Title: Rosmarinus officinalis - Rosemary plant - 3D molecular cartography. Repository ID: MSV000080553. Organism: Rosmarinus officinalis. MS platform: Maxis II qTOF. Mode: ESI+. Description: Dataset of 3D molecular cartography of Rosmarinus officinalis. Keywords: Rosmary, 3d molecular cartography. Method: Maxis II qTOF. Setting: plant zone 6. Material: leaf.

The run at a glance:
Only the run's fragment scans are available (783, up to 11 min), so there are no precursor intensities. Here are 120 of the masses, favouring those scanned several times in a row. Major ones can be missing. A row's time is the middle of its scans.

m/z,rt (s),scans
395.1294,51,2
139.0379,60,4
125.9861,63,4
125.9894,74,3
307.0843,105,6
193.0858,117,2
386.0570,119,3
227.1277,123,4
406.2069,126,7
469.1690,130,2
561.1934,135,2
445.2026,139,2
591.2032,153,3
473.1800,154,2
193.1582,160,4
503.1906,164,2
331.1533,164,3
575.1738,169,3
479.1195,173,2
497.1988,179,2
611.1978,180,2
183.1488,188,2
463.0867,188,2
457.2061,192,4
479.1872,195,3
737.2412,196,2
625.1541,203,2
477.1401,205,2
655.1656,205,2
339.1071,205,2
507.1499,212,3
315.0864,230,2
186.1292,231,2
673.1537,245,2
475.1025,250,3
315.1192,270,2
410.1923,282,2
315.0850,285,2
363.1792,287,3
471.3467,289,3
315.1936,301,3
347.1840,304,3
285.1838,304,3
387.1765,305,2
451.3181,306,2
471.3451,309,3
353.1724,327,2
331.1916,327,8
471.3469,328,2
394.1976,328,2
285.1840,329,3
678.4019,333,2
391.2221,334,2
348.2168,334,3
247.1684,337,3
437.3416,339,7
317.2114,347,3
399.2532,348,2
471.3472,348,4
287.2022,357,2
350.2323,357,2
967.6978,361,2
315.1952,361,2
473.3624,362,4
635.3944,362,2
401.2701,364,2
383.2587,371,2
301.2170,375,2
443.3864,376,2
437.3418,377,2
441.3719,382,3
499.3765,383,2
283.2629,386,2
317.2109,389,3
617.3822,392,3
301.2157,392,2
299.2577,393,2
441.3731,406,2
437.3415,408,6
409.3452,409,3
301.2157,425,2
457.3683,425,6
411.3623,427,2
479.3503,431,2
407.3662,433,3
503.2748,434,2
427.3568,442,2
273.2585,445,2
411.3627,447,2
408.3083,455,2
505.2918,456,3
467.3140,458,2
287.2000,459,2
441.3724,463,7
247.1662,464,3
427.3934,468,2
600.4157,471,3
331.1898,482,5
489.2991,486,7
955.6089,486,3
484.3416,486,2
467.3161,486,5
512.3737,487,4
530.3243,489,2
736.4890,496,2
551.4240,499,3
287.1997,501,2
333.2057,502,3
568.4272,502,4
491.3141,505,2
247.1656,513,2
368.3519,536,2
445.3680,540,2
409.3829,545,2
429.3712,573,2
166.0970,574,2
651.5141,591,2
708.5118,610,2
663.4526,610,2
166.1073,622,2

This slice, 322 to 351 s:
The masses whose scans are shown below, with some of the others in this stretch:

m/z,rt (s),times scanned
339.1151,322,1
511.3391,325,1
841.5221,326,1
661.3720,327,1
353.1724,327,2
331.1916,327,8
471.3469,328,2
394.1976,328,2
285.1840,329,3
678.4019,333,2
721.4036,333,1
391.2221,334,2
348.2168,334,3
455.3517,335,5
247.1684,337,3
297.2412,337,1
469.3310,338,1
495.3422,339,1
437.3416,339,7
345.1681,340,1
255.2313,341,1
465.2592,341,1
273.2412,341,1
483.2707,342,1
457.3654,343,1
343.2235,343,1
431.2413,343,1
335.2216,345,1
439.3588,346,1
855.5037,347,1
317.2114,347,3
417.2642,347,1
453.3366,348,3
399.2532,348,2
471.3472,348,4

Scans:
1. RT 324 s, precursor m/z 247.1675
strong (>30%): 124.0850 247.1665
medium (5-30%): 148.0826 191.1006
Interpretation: Tentative composition C12H19N6+. A better scan would help confirm this. Much of the strong signal is not assigned to this ion.

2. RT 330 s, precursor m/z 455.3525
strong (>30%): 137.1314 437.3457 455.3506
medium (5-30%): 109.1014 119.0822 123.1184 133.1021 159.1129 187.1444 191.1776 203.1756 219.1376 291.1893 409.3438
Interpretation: Ion formula C30H47O3+; adduct and structure open.

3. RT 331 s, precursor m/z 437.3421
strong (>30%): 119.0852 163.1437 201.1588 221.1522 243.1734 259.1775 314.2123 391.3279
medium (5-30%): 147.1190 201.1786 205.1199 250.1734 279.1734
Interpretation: Low-mass fragments fit 163.1437 C7H19N2O2+, 119.0852 C9H11+. No confident formula. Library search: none.

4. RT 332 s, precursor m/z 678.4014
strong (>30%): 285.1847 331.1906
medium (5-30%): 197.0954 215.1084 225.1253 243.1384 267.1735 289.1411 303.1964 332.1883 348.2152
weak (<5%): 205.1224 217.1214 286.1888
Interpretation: Tentatively Carnosol, CC(C)c1cc2c(c(O)c1O)C13CCCC(C)(C)C1CC2OC3=O or a related isomer (C20H26O4, [2M+NH4]+). Class: Prenol lipids. Another ion of the same compound would help confirm this.
Annotated peaks:
- 348.2152: C20H30NO4+
- 331.1906: C20H27O4+
- 303.1964: C19H27O3+
- 289.1411: C17H21O4+
- 285.1847: C19H25O2+
- 267.1735: C19H23O+
- 243.1384: C16H19O2+
- 197.0954: C14H13O+

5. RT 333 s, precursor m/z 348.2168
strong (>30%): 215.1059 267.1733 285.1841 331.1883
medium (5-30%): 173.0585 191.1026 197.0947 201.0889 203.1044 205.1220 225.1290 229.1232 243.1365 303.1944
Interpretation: Elutes with scan 4, and the two masses fit one molecule, C20H26O4, as [2M+NH4]+ there and [M+NH4]+ here. The ion is then C20H30NO4+.
Annotated peaks:
- 331.1883: C20H27O4+ (NH3 lost)
- 303.1944: C19H27O3+ (CH3NO lost)
- 285.1841: C19H25O2+ (CH5NO2 lost)
- 267.1733: C19H23O+
- 243.1365: C16H19O2+
- 229.1232: C15H17O2+
- 215.1059: C14H15O2+
- 205.1220: C13H17O2+
- 173.0585: C11H9O2+

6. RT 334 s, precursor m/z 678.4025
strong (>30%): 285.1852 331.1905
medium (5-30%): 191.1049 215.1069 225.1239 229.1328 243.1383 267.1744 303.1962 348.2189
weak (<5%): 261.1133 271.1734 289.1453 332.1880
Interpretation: Tentatively Carnosol, CC(C)c1cc2c(c(O)c1O)C13CCCC(C)(C)C1CC2OC3=O or a related isomer (C20H26O4, [2M+NH4]+). Another ion of the same compound would help confirm this.
Annotated peaks:
- 331.1905: C20H27O4+
- 303.1962: C19H27O3+
- 285.1852: C19H25O2+
- 267.1744: C19H23O+
- 243.1383: C16H19O2+
- 215.1069: C14H15O2+

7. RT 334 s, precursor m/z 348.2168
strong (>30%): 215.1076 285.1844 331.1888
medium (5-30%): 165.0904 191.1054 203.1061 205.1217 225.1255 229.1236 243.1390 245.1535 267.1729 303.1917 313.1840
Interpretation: Elutes with scan 4, and the two masses fit one molecule, C20H26O4, as [2M+NH4]+ there and [M+NH4]+ here. The ion is then C20H30NO4+.
Annotated peaks:
- 331.1888: C20H27O4+ (NH3 lost)
- 285.1844: C19H25O2+ (CH5NO2 lost)
- 267.1729: C19H23O+
- 245.1535: C16H21O2+
- 243.1390: C16H19O2+
- 215.1076: C14H15O2+
- 205.1217: C13H17O2+
- 203.1061: C13H15O2+
- 191.1054: C12H15O2+
- 165.0904: C10H13O2+

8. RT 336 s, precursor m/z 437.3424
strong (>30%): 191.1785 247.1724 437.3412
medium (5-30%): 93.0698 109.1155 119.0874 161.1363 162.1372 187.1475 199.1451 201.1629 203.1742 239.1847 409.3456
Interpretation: Tentative composition C30H45O2+.

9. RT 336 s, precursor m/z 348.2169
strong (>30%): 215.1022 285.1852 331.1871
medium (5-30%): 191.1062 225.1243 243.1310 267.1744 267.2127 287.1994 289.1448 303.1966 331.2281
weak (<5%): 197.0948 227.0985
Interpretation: Appears at about the same time as scan 4, and together they fit one molecule, C20H26O4, as [2M+NH4]+ there and [M+NH4]+ here. So this ion is probably C20H30NO4+.
Annotated peaks:
- 303.1966: C19H27O3+ (CH3NO lost)
- 289.1448: C17H21O4+ (C3H9N lost)
- 287.1994: C19H27O2+ (CH3NO2 lost)
- 285.1852: C19H25O2+ (CH5NO2 lost)
- 267.1744: C19H23O+
- 191.1062: C12H15O2+

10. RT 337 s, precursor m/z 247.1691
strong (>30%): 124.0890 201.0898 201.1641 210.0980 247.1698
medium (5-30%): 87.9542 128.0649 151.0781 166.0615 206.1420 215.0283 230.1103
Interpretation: Tentative composition C16H23O2+. Much of the strong signal is not assigned to this ion.

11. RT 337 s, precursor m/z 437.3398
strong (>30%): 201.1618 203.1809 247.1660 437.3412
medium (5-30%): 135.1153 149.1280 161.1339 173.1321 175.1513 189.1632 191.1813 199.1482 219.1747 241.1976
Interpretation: Ion formula C30H45O2+; adduct and structure open. A better scan would help confirm this.

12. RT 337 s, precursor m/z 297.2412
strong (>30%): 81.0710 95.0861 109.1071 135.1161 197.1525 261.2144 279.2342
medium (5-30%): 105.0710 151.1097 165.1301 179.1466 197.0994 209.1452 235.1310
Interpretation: Low-mass fragments fit 135.1161 C10H15+, 95.0861 C7H11+. No confident formula. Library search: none.

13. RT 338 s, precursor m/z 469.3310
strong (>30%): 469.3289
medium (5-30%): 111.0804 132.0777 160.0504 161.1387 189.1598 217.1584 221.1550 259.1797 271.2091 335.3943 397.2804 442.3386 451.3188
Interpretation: Ion formula C30H45O4+; adduct and structure open.

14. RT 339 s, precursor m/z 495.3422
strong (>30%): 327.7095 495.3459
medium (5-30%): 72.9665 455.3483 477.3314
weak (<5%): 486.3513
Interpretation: Tentative composition C30H48NaO4+. May be an in-source fragment.

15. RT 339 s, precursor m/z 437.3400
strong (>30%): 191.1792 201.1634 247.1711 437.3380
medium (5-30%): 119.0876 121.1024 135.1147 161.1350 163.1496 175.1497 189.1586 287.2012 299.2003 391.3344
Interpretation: Ion formula C30H45O2+; adduct and structure open.

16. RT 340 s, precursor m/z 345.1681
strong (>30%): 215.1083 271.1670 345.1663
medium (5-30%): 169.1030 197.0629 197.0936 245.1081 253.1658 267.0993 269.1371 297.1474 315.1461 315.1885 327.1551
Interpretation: Tentative composition C20H25O5+. A better scan would help confirm this.

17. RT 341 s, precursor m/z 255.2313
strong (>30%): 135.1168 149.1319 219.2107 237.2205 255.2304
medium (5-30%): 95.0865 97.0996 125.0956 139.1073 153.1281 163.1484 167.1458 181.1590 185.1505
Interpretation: Likely formula C16H30O2 ([M+H]+, ion C16H31O2+). A better scan would help confirm this.
Chance of each structure for C16H30O2 [M+H]+:
- 5-hexadecanolide, CCCCCCCCCCCC1CCCC(=O)O1: 8%
- 5-Dodecyldihydro-2(3H)-furanone, CCCCCCCCCCCCC1CCC(=O)O1: 5%
- 10-heptyloxecan-2-one, CCCCCCCC1CCCCCCCC(=O)O1: 3%
- none of these: 84%
Annotated peaks:
- 255.2304: C16H31O2+ (precursor)
- 237.2205: C16H29O+ (H2O lost)
- 219.2107: C16H27+ (2 H2O lost)
- 181.1590: C12H21O+ (C4H10O lost)
- 153.1281: C10H17O+
- 135.1168: C10H15+
- 125.0956: C8H13O+
- 95.0865: C7H11+

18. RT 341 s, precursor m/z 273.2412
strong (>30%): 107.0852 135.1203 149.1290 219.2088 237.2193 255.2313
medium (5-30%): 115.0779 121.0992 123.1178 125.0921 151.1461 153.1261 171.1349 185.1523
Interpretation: Likely formula C16H32O3 ([M+H]+, ion C16H33O3+). Much of the strong signal is not assigned to this ion.

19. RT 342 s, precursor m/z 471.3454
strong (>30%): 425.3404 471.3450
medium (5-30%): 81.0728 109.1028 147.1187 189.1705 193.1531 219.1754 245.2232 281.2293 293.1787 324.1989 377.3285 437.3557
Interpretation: Tentative composition C30H47O4+. A better scan would help confirm this. Much of the strong signal is not assigned to this ion.

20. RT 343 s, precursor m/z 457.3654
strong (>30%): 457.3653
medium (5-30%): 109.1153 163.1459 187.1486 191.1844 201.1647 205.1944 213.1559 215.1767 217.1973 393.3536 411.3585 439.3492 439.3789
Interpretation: Tentative composition C30H49O3+.

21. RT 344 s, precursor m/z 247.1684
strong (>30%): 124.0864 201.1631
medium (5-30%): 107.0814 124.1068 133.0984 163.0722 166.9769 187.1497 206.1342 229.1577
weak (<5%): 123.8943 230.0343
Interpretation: The ion at 124.0864 would be the monomer if this is a proton-bound dimer. Precursor loses H2O to 229.1577, CH2O2 to 201.1631. No confident formula. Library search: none.

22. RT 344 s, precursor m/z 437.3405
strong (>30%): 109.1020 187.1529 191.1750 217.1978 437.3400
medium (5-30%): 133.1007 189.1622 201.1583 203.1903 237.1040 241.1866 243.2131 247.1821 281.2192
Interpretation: Ion formula C30H45O2+; adduct and structure open. Much of the strong signal is not assigned to this ion.

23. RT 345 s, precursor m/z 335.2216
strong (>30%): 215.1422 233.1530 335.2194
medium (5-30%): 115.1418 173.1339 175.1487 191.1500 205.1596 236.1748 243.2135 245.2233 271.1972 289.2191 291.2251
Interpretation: Ion formula C20H31O4+; adduct and structure open.
Annotated peaks:
- 335.2194: C20H31O4+ (precursor)
- 233.1530: C15H21O2+
- 215.1422: C15H19O+
- 205.1596: C14H21O+
- 175.1487: C13H19+

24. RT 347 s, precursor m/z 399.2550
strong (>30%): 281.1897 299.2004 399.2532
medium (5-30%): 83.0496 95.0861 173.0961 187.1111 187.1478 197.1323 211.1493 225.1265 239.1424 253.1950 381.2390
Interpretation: Tentative composition C25H35O4+.
Chance of each structure for C25H36O5 [M+H-H2O]+:
- vibsanin B, CC(C)=CCCC1(C)C=CC(OC(=O)C=C(C)C)C(C)(O)C=CC(=O)C(CO)=CC1: 16%
- none of these: 84%
Annotated peaks:
- 399.2532: C25H35O4+ (precursor)
- 299.2004: C20H27O2+
- 281.1897: C20H25O+
- 253.1950: C19H25+
- 239.1424: C17H19O+
- 225.1265: C16H17O+
- 197.1323: C15H17+
- 187.1478: C14H19+
- 187.1111: C13H15O+
- 173.0961: C12H13O+
- 95.0861: C7H11+
- 83.0496: C5H7O+

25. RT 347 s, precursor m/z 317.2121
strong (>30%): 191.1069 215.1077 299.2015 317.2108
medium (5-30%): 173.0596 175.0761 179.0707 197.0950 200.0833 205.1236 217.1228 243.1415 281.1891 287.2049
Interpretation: Ion formula C20H29O3+; adduct and structure open. Class: Prenol lipids.
Annotated peaks:
- 317.2108: C20H29O3+ (precursor)
- 299.2015: C20H27O2+ (H2O lost)
- 281.1891: C20H25O+ (2 H2O lost)
- 217.1228: C14H17O2+
- 215.1077: C14H15O2+
- 200.0833: C13H12O2+•
- 191.1069: C12H15O2+
- 179.0707: C10H11O3+
- 175.0761: C11H11O2+
- 173.0596: C11H9O2+

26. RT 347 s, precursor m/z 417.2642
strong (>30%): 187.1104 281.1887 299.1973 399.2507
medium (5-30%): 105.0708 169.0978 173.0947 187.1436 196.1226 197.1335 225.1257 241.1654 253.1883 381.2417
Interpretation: Ion formula C25H37O5+; adduct and structure open. A better scan would help confirm this.
Annotated peaks:
- 399.2507: C25H35O4+ (H2O lost)
- 381.2417: C25H33O3+ (2 H2O lost)
- 281.1887: C20H25O+
- 225.1257: C16H17O+
- 187.1104: C13H15O+
- 173.0947: C12H13O+

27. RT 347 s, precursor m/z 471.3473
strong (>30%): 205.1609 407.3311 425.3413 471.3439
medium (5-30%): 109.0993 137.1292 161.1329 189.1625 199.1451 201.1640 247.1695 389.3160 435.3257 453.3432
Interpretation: Ion formula C30H47O4+; adduct and structure open. Class: Prenol lipids.
Annotated peaks:
- 471.3439: C30H47O4+ (precursor)
- 435.3257: C30H43O2+ (2 H2O lost)
- 425.3413: C29H45O2+ (CH2O2 lost)
- 407.3311: C29H43O+ (CH2O2 + H2O lost)
- 247.1695: C16H23O2+
- 201.1640: C15H21+
- 189.1625: C14H21+
- 161.1329: C12H17+

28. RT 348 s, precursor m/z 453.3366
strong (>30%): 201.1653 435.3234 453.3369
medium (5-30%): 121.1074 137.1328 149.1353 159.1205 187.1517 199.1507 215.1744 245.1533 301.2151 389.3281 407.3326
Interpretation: Ion formula C30H45O3+; adduct and structure open.

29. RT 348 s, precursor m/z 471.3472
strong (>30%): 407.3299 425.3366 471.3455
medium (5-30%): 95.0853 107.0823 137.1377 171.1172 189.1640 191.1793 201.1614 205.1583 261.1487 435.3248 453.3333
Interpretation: Likely formula C30H46O4 ([M+H]+, ion C30H47O4+). Class: Prenol lipids.
Chance of each structure for C30H46O4 [M+H]+:
- Camaldulenic acid, CC1(C)CCC2(C(=O)O)CCC3(C)C(=C2C1)C=CC1C2(C)CC(O)C(O)C(C)(C)C2CCC13C: 7%
- Gypsogenin, CC1(C)CCC2(C(=O)O)CCC3(C)C(=CCC4C5(C)CCC(O)C(C)(C=O)C5CCC43C)C2C1: 4%
- none of these: 89%
Annotated peaks:
- 471.3455: C30H47O4+ (precursor)
- 453.3333: C30H45O3+ (H2O lost)
- 435.3248: C30H43O2+ (2 H2O lost)
- 407.3299: C29H43O+ (CH2O2 + H2O lost)
- 261.1487: C16H21O3+
- 205.1583: C14H21O+
- 191.1793: C14H23+
- 189.1640: C14H21+
- 171.1172: C13H15+
- 95.0853: C7H11+

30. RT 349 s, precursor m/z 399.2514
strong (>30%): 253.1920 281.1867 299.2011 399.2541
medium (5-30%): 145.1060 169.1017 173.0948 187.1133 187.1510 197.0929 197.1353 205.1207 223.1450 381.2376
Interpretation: Tentative composition C25H35O4+. A better scan would help confirm this.

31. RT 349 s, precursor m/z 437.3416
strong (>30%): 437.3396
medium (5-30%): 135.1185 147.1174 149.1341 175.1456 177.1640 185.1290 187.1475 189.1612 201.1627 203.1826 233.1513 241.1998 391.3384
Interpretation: Ion formula C30H45O2+; adduct and structure open.

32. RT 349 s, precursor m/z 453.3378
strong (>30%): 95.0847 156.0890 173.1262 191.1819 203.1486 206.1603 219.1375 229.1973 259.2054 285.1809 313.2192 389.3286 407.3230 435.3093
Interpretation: Ion formula C30H45O3+; adduct and structure open. A better scan would help confirm this. Much of the strong signal is not assigned to this ion.

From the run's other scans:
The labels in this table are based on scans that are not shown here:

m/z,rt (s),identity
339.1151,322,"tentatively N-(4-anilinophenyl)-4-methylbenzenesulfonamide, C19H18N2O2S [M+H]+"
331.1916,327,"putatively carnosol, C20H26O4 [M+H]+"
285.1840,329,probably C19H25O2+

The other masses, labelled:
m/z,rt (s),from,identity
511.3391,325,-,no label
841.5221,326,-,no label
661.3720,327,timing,probably [2M+H]+ of the molecule that gives 331.1916 (putatively carnosol)
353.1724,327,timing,probably [M+Na]+ of the molecule that gives 331.1916 (putatively carnosol)
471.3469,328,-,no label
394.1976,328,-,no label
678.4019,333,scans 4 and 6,"tentatively Carnosol or an isomer, C20H26O4 [2M+NH4]+"
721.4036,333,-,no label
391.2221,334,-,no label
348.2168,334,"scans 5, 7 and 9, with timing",probably [M+NH4]+ of the molecule that gives 678.4019 (tentatively Carnosol or an isomer)
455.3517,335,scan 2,probably C30H47O3+
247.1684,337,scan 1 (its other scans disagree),tentatively C12H19N6+ (the spectrum may be mixed)
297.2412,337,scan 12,no label
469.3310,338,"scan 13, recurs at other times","probably C30H45O4+ (perhaps background, or a peak's tail)"
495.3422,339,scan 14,tentatively C30H48NaO4+
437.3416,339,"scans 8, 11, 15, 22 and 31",tentatively C30H45O2+
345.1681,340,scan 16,tentatively C20H25O5+
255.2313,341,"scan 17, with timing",probably [M+H-H2O]+ of the molecule that gives 273.2412 (C16H32O3)
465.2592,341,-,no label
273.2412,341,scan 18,probably C16H32O3 [M+H]+ (the spectrum may be mixed)
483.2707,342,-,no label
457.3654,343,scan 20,tentatively C30H49O3+
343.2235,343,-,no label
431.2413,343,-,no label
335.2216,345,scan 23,C20H31O4+
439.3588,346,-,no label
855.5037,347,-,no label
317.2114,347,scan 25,C20H29O3+
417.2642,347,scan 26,probably C25H37O5+
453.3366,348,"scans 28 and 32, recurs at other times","probably C30H45O3+ (perhaps background, or a peak's tail)"
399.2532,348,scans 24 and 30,tentatively C25H35O4+
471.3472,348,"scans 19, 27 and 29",probably C30H46O4 [M+H]+

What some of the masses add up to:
- At 327 s, 3 masses probably come from one molecule, putatively carnosol (C20H26O4): 331.1916 [M+H]+, 353.1724 [M+Na]+ and 661.3720 [2M+H]+.
- At 333 s, 2 masses probably come from one molecule, tentatively Carnosol or an isomer (C20H26O4): 678.4019 [2M+NH4]+ and 348.2168 [M+NH4]+.
- At 341 s, 2 masses probably come from one molecule, C16H32O3: 273.2412 [M+H]+ and 255.2313 [M+H-H2O]+.